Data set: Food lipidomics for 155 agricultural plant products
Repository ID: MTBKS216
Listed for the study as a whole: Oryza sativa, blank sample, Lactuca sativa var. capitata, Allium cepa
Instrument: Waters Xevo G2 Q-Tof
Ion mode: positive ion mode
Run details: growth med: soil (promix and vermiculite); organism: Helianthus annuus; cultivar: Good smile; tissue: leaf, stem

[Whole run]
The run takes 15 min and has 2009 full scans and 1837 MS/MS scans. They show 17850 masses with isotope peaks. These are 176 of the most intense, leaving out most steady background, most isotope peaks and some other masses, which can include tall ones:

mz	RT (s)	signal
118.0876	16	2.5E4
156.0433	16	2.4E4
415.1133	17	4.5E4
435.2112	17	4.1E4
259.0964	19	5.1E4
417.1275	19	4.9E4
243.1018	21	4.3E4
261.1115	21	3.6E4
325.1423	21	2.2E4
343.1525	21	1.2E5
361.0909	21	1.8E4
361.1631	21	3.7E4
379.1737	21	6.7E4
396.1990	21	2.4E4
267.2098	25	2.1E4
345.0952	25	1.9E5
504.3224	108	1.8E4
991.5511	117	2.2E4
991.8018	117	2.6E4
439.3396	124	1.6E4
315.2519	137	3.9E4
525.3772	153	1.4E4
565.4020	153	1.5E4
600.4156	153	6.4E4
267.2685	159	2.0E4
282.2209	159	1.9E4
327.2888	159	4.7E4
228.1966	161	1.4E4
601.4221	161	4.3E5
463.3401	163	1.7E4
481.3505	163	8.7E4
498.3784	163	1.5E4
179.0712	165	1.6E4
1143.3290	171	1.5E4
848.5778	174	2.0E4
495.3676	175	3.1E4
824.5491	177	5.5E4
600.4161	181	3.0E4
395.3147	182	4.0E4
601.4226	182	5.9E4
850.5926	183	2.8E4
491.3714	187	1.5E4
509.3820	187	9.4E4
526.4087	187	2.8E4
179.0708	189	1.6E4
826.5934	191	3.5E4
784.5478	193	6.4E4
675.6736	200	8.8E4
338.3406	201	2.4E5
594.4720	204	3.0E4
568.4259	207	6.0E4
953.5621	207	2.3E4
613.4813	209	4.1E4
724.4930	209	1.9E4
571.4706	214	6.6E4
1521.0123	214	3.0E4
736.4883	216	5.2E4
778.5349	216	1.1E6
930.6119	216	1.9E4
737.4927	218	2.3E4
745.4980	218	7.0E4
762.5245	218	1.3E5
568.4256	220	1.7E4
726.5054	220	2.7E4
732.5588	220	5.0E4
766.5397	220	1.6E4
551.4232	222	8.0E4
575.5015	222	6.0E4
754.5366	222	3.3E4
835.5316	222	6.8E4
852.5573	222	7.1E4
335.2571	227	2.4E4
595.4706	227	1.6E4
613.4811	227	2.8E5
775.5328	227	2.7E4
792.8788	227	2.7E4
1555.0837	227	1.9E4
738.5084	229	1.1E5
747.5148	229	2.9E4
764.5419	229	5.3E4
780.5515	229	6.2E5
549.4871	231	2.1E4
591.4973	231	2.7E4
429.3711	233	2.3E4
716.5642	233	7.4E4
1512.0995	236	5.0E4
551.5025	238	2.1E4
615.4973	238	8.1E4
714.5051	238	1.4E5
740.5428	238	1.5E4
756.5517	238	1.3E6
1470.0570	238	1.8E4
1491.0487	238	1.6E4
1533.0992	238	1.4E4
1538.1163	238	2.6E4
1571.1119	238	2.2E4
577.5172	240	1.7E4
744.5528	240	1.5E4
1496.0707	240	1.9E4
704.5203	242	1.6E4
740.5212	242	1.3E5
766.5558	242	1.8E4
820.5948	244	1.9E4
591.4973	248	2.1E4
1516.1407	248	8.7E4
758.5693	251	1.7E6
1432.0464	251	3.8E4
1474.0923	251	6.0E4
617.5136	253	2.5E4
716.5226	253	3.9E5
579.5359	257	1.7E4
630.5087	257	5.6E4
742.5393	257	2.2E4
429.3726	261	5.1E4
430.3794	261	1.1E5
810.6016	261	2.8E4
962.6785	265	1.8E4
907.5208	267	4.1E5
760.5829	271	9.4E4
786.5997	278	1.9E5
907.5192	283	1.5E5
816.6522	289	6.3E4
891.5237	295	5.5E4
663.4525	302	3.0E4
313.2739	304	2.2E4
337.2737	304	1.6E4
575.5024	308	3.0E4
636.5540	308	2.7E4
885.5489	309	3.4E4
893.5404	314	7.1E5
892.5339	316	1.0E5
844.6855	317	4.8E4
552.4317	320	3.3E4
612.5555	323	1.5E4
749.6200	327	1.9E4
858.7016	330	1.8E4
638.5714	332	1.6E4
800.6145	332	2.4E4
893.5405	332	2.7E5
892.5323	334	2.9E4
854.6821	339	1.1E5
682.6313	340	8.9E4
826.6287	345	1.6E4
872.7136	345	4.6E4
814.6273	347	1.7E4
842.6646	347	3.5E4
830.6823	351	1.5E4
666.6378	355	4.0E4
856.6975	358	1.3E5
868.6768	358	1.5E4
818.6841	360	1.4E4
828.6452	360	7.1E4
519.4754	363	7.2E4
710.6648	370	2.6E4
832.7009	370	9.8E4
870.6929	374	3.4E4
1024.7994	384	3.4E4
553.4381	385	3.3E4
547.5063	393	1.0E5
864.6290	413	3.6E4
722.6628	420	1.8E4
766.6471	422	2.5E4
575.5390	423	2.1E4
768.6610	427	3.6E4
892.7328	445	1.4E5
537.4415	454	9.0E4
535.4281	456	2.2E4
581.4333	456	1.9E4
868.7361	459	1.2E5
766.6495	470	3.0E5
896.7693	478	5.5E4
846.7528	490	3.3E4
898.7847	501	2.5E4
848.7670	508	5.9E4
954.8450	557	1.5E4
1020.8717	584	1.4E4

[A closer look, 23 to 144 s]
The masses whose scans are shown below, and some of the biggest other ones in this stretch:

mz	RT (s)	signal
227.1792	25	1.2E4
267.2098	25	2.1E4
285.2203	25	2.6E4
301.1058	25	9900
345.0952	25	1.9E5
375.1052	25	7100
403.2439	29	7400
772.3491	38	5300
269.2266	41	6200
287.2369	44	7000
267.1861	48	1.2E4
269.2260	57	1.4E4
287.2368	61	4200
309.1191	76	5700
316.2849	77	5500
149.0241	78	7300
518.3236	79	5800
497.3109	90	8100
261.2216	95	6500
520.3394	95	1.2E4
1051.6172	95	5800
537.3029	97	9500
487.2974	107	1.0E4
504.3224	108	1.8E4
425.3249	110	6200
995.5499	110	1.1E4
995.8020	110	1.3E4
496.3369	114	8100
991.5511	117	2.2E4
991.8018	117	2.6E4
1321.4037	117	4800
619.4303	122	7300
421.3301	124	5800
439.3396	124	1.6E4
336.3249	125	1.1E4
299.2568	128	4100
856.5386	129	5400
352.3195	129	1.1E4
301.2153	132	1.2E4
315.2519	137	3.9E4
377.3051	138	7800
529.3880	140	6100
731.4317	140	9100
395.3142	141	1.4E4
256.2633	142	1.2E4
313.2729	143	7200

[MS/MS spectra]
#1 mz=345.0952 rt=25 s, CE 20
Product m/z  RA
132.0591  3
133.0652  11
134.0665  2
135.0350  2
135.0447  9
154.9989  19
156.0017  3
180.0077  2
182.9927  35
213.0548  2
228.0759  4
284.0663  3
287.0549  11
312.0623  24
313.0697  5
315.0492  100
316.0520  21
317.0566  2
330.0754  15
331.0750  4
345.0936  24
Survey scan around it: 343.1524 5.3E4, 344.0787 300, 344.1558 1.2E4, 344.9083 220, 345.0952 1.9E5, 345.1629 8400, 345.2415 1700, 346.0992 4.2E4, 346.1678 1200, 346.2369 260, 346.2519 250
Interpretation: Putatively Nevadensin (C18H16O7, [M+H]+): COc1ccc(-c2cc(=O)c3c(O)c(OC)c(O)c(OC)c3o2)cc1.
Assigned peaks:
- 345.0936 = precursor
- 330.0754 = C17H14O7+•
- 315.0492 = C16H11O7+
- 313.0697 = C17H13O6+
- 312.0623 = C17H12O6+•
- 287.0549 = C15H11O6+
- 135.0447 = C8H7O2+
- 133.0652 = C9H9O+

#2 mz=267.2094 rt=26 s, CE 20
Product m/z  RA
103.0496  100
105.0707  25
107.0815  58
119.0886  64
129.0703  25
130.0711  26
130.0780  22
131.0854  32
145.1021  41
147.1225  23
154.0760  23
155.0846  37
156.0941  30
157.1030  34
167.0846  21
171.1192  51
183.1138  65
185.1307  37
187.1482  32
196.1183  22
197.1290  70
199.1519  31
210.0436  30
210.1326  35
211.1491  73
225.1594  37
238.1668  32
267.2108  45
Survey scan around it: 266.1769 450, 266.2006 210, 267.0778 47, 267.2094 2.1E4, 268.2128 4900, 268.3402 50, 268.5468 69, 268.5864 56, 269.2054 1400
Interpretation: Best ion formula, uncertain: C20H27+. This ion alone may not settle the call. Some main peaks are unassigned, so the spectrum may be mixed.

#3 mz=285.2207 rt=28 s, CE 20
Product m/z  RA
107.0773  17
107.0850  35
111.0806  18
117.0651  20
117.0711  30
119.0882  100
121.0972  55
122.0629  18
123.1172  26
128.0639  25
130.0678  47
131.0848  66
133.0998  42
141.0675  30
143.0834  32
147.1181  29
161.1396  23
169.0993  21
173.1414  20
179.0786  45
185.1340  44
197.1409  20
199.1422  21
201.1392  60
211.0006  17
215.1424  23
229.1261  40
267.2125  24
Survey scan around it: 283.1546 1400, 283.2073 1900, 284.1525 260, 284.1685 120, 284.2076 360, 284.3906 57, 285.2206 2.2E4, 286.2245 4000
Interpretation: Best ion formula, uncertain: C20H29O+. Some main peaks are unassigned, so the spectrum may be mixed.

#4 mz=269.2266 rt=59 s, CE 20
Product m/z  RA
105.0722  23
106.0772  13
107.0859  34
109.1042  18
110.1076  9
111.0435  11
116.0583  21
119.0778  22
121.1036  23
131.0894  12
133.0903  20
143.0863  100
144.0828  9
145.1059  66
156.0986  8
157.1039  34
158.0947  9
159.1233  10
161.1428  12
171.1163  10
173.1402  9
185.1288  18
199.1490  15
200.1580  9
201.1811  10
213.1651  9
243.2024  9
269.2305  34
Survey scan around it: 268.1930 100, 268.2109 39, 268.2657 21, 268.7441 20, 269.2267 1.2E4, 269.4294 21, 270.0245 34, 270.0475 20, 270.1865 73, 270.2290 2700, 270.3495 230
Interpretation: Best ion formula, uncertain: C20H29+. A better scan would help confirm this. Some main peaks are unassigned, so the spectrum may be mixed.

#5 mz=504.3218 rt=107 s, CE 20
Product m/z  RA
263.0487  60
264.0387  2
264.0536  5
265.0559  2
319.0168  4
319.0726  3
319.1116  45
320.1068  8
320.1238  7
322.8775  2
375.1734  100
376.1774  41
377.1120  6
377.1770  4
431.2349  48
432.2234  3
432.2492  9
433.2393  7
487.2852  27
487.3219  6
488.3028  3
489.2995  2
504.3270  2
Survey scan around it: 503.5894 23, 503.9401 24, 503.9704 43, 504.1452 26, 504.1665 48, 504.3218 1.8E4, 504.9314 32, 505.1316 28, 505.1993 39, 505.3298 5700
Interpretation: Best ion formula, uncertain: C29H47NO4P+.
Candidates for C29H43O4P [M+NH4]+, with the chance of each:
- 0.49 CC(C)(C)c1cc2c(c(C(C)(C)C)c1)OP(=O)(O)Oc1c(cc(C(C)(C)C)cc1C(C)(C)C)C2
- 0.51 not listed
Assigned peaks:
- 504.3270 = precursor
- 431.2349 = C25H36O4P+
- 375.1734 = C21H28O4P+
- 320.1068 = C16H19NO4P+
- 319.1116 = C17H20O4P+

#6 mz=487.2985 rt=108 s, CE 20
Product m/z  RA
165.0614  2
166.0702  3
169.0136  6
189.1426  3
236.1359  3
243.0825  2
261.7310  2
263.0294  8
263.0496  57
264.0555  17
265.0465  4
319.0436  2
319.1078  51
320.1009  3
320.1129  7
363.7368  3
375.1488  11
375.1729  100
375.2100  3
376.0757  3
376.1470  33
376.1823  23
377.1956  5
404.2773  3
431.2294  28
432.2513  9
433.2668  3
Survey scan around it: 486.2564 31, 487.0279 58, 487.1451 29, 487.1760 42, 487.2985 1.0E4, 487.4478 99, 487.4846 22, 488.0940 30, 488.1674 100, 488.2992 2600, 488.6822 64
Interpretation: [M+H]+ of C29H43O4P; best candidate, uncertain: CC(C)(C)c1cc2c(c(C(C)(C)C)c1)OP(=O)(O)Oc1c(cc(C(C)(C)C)cc1C(C)(C)C)C2.
Candidates for C29H43O4P [M+H]+, with the chance of each:
- 0.55 CC(C)(C)c1cc2c(c(C(C)(C)C)c1)OP(=O)(O)Oc1c(cc(C(C)(C)C)cc1C(C)(C)C)C2
- 0.45 not listed
Assigned peaks:
- 376.1823 = C21H29O4P+•
- 375.1729 = C21H28O4P+
- 319.1078 = C17H20O4P+

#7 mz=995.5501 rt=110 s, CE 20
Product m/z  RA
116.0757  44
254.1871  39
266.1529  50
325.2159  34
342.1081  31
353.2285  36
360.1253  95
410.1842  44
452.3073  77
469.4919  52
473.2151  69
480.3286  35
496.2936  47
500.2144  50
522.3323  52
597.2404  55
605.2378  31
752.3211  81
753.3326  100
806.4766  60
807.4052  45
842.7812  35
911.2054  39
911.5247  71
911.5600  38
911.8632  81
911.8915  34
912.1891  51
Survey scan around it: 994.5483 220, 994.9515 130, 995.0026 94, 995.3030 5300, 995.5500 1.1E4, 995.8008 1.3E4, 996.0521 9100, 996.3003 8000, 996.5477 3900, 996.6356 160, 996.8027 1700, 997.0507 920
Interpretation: Likely multiply charged ion. This ion alone may not settle the call. The spectrum may be mixed.

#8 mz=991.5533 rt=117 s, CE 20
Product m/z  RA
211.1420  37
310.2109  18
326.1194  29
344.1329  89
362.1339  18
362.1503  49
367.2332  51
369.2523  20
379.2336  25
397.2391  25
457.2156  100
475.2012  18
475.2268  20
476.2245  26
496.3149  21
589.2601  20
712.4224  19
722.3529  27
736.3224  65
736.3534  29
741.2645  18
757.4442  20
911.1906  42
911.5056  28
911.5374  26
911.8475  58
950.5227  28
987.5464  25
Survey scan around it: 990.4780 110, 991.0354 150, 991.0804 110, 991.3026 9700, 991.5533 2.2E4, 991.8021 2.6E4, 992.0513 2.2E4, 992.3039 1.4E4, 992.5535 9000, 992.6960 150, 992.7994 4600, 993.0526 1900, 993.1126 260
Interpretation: Likely multiply charged ion. This ion alone may not settle the call. The spectrum may be mixed.

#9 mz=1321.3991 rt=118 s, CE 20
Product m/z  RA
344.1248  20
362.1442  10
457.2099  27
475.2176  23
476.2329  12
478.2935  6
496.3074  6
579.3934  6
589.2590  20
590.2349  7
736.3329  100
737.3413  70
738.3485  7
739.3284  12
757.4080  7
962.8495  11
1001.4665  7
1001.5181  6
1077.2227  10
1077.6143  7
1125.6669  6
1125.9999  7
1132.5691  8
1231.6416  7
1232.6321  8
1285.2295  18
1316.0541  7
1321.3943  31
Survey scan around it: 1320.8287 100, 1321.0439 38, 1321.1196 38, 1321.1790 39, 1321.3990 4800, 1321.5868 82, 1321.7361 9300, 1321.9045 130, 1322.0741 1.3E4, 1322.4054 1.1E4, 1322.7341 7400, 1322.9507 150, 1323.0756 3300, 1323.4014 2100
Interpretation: Likely multiply charged ion. This ion alone may not settle the call. The spectrum may be mixed.

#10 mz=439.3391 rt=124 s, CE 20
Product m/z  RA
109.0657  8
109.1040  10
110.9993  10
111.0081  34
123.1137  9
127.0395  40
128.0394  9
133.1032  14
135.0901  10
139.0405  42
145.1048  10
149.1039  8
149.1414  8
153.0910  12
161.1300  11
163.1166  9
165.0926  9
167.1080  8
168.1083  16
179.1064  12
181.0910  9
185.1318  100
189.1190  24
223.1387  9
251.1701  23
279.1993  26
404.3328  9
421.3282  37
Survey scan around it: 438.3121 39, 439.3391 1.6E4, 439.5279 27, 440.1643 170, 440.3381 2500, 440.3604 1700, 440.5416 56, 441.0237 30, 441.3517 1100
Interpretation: Neutral losses: H2O to 421.3282. By mass alone: 127.0395 C6H7O3+, 111.0081 C5H3O3+, 109.0657 C7H9O+. No formula scored well. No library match.

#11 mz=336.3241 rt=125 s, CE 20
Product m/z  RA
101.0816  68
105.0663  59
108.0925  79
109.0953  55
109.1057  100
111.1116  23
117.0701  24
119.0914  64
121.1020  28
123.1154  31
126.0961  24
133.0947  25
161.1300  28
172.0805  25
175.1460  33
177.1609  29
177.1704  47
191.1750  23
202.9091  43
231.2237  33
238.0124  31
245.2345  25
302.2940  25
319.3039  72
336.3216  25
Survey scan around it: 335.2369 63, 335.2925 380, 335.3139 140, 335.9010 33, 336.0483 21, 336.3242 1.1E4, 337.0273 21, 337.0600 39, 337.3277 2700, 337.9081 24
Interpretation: By mass alone: 121.1020 C9H13+, 117.0701 C9H9+, 101.0816 C3H9N4+. No formula scored well. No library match.

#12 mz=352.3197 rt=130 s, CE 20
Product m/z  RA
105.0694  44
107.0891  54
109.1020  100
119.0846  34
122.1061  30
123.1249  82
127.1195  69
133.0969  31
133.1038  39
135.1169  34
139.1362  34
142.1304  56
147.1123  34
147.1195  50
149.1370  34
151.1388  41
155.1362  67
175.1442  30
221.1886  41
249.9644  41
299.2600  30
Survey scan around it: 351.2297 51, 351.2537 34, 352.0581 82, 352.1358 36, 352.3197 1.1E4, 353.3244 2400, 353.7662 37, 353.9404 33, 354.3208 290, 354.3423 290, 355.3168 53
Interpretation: Best ion formula, uncertain: C22H42NO2+. Some main peaks are unassigned, so the spectrum may be mixed.

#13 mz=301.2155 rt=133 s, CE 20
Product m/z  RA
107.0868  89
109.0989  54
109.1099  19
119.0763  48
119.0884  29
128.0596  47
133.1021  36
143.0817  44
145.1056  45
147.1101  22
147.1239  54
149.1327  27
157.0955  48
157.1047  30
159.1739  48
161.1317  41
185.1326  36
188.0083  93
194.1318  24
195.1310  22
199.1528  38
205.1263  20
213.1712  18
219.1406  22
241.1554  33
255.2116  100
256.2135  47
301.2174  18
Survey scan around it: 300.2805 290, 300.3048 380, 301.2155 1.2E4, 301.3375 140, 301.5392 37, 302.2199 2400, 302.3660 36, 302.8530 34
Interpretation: Composition C20H29O2+; not identified further. Some main peaks are unassigned, so the spectrum may be mixed.

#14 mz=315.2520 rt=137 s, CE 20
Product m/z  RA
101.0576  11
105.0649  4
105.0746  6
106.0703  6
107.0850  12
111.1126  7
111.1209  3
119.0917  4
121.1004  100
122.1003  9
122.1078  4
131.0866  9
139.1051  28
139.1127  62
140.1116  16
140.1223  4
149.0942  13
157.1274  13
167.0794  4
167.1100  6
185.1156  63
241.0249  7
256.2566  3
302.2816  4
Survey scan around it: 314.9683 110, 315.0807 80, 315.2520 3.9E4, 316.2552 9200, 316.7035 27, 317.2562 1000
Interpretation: Tentatively Dibutyl sebacate, CCCCOC(=O)CCCCCCCCC(=O)OCCCC or a related isomer (C18H34O4, [M+H]+). Likely class: Fatty Acyls.
Candidates for C18H34O4 [M+H]+, with the chance of each:
- 0.34 Dibutyl sebacate, CCCCOC(=O)CCCCCCCCC(=O)OCCCC
- 0.10 bis(2-methylpropyl) decanedioate, CC(C)COC(=O)CCCCCCCCC(=O)OCC(C)C
- 0.03 10-octoxy-10-oxodecanoic acid, CCCCCCCCOC(=O)CCCCCCCCC(=O)O
- 0.53 not listed
Assigned peaks:
- 139.1127 = C9H15O+
- 131.0866 = C10H11+
- 121.1004 = C9H13+
- 107.0850 = C8H11+

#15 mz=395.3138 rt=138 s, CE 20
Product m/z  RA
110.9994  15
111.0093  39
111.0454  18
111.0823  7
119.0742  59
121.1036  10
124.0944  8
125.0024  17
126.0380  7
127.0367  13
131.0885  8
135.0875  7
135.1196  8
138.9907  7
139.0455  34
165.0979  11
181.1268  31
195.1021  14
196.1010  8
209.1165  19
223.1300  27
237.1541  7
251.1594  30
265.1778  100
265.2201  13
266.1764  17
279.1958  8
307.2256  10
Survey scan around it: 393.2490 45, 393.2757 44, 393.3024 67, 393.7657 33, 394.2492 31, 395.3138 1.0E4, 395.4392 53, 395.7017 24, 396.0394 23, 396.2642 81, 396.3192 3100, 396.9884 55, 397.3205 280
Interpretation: No formula scored well. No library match.

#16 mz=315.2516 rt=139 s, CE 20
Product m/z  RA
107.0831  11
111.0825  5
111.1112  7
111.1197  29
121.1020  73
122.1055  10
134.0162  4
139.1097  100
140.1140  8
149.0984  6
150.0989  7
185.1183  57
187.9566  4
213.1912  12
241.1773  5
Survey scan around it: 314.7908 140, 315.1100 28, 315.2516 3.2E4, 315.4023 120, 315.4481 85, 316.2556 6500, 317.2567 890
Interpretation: Composition C18H35O4+; not identified further. A better scan would help confirm this. Some main peaks are unassigned, so the spectrum may be mixed.

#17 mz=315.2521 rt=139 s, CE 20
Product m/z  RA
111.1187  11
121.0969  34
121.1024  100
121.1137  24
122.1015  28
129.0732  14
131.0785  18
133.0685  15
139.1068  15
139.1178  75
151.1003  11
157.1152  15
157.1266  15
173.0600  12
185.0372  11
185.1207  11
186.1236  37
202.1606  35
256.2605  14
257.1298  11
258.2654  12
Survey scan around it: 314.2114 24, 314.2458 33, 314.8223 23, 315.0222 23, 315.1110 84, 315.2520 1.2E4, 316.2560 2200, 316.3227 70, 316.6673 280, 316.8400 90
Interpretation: Composition C18H35O4+; not identified further. A better scan would help confirm this. Some main peaks are unassigned, so the spectrum may be mixed.

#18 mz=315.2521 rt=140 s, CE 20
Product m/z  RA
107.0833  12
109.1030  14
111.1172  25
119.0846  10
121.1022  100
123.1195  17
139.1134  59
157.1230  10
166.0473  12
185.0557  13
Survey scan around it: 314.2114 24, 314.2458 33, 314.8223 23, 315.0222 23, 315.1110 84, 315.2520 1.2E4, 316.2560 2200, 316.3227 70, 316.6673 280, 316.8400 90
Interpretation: Ion C18H35O4+, likely [M+H]+ of C18H34O4; structure open.
Assigned peaks:
- 157.1230 = C9H17O2+
- 121.1022 = C9H13+
- 119.0846 = C9H11+
- 111.1172 = C8H15+

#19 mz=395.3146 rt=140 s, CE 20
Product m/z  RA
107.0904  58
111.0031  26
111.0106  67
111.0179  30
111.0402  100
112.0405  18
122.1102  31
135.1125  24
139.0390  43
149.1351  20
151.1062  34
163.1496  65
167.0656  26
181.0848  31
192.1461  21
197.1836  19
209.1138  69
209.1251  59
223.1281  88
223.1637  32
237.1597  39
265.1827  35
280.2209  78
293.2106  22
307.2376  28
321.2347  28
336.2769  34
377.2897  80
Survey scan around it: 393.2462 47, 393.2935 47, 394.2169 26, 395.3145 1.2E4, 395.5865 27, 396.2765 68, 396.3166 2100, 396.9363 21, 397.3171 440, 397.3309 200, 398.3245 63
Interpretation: By mass alone: 135.1125 C5H15N2O2+, 111.0179 C4H3N2O2+. No formula scored well. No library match.

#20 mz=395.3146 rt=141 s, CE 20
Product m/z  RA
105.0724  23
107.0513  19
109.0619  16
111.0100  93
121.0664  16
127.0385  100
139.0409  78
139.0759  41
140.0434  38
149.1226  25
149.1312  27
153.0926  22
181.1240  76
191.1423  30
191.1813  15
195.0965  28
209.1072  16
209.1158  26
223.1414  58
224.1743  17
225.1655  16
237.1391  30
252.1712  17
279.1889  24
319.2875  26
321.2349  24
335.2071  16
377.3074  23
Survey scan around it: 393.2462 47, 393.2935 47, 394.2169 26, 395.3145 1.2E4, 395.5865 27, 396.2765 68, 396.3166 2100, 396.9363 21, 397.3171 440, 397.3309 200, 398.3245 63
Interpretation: Best ion formula, uncertain: C24H43O4+. Some main peaks are unassigned, so the spectrum may be mixed.

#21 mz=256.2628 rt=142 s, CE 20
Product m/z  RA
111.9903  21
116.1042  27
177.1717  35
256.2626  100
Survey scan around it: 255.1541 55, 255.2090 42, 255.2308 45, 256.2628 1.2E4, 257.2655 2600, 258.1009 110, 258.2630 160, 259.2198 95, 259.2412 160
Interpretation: Composition C16H34NO+; not identified further. A better scan would help confirm this.

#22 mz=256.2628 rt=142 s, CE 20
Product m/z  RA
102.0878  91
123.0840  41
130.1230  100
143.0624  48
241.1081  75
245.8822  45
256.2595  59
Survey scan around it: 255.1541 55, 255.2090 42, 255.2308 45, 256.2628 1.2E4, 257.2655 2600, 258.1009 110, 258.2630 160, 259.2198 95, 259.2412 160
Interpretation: Best ion formula, uncertain: C16H34NO+.

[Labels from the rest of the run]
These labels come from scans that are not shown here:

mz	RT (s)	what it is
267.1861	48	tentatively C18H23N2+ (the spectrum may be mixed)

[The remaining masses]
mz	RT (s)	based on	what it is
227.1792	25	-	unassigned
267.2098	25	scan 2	tentatively C20H27+ (the spectrum may be mixed)
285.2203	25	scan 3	tentatively C20H29O+ (the spectrum may be mixed)
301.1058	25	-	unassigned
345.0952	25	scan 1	putatively Nevadensin, C18H16O7 [M+H]+
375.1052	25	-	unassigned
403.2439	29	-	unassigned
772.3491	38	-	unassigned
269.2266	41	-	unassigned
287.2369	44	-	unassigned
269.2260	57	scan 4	tentatively C20H29+ (the spectrum may be mixed)
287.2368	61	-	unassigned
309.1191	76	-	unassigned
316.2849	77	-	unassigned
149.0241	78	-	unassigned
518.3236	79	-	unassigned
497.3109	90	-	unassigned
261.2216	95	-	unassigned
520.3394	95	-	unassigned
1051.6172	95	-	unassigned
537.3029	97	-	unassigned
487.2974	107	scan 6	tentatively CC(C)(C)c1cc2c(c(C(C)(C)C)c1)OP(=O)(O)Oc1c(cc(C(C)(C)C)cc1C(C)(C)C)C2, C29H43O4P [M+H]+, usually a lab contaminant
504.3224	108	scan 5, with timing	probably [M+NH4]+ of the molecule that gives 487.2974 (C29H43O4P), usually a lab contaminant
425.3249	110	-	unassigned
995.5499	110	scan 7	probably a multiply charged ion
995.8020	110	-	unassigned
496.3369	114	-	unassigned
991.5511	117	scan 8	probably a multiply charged ion
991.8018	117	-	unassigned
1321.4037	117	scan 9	probably a multiply charged ion
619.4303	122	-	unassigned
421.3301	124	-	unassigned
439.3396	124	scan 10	unassigned
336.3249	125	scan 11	unassigned
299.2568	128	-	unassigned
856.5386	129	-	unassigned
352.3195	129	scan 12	tentatively C22H42NO2+ (the spectrum may be mixed)
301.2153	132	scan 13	probably C20H29O2+ (the spectrum may be mixed)
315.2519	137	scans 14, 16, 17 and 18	tentatively Dibutyl sebacate or an isomer, C18H34O4 [M+H]+, usually a lab contaminant
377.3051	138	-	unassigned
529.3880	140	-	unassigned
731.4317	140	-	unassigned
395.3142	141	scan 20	tentatively C24H43O4+ (the spectrum may be mixed)
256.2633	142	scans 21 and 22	probably C16H34NO+
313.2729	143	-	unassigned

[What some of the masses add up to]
- At 107 s, 2 masses probably come from one molecule, tentatively CC(C)(C)c1cc2c(c(C(C)(C)C)c1)OP(=O)(O)Oc1c(cc(C(C)(C)C)cc1C(C)(C)C)C2 (C29H43O4P), usually a lab contaminant: 487.2974 [M+H]+ and 504.3224 [M+NH4]+.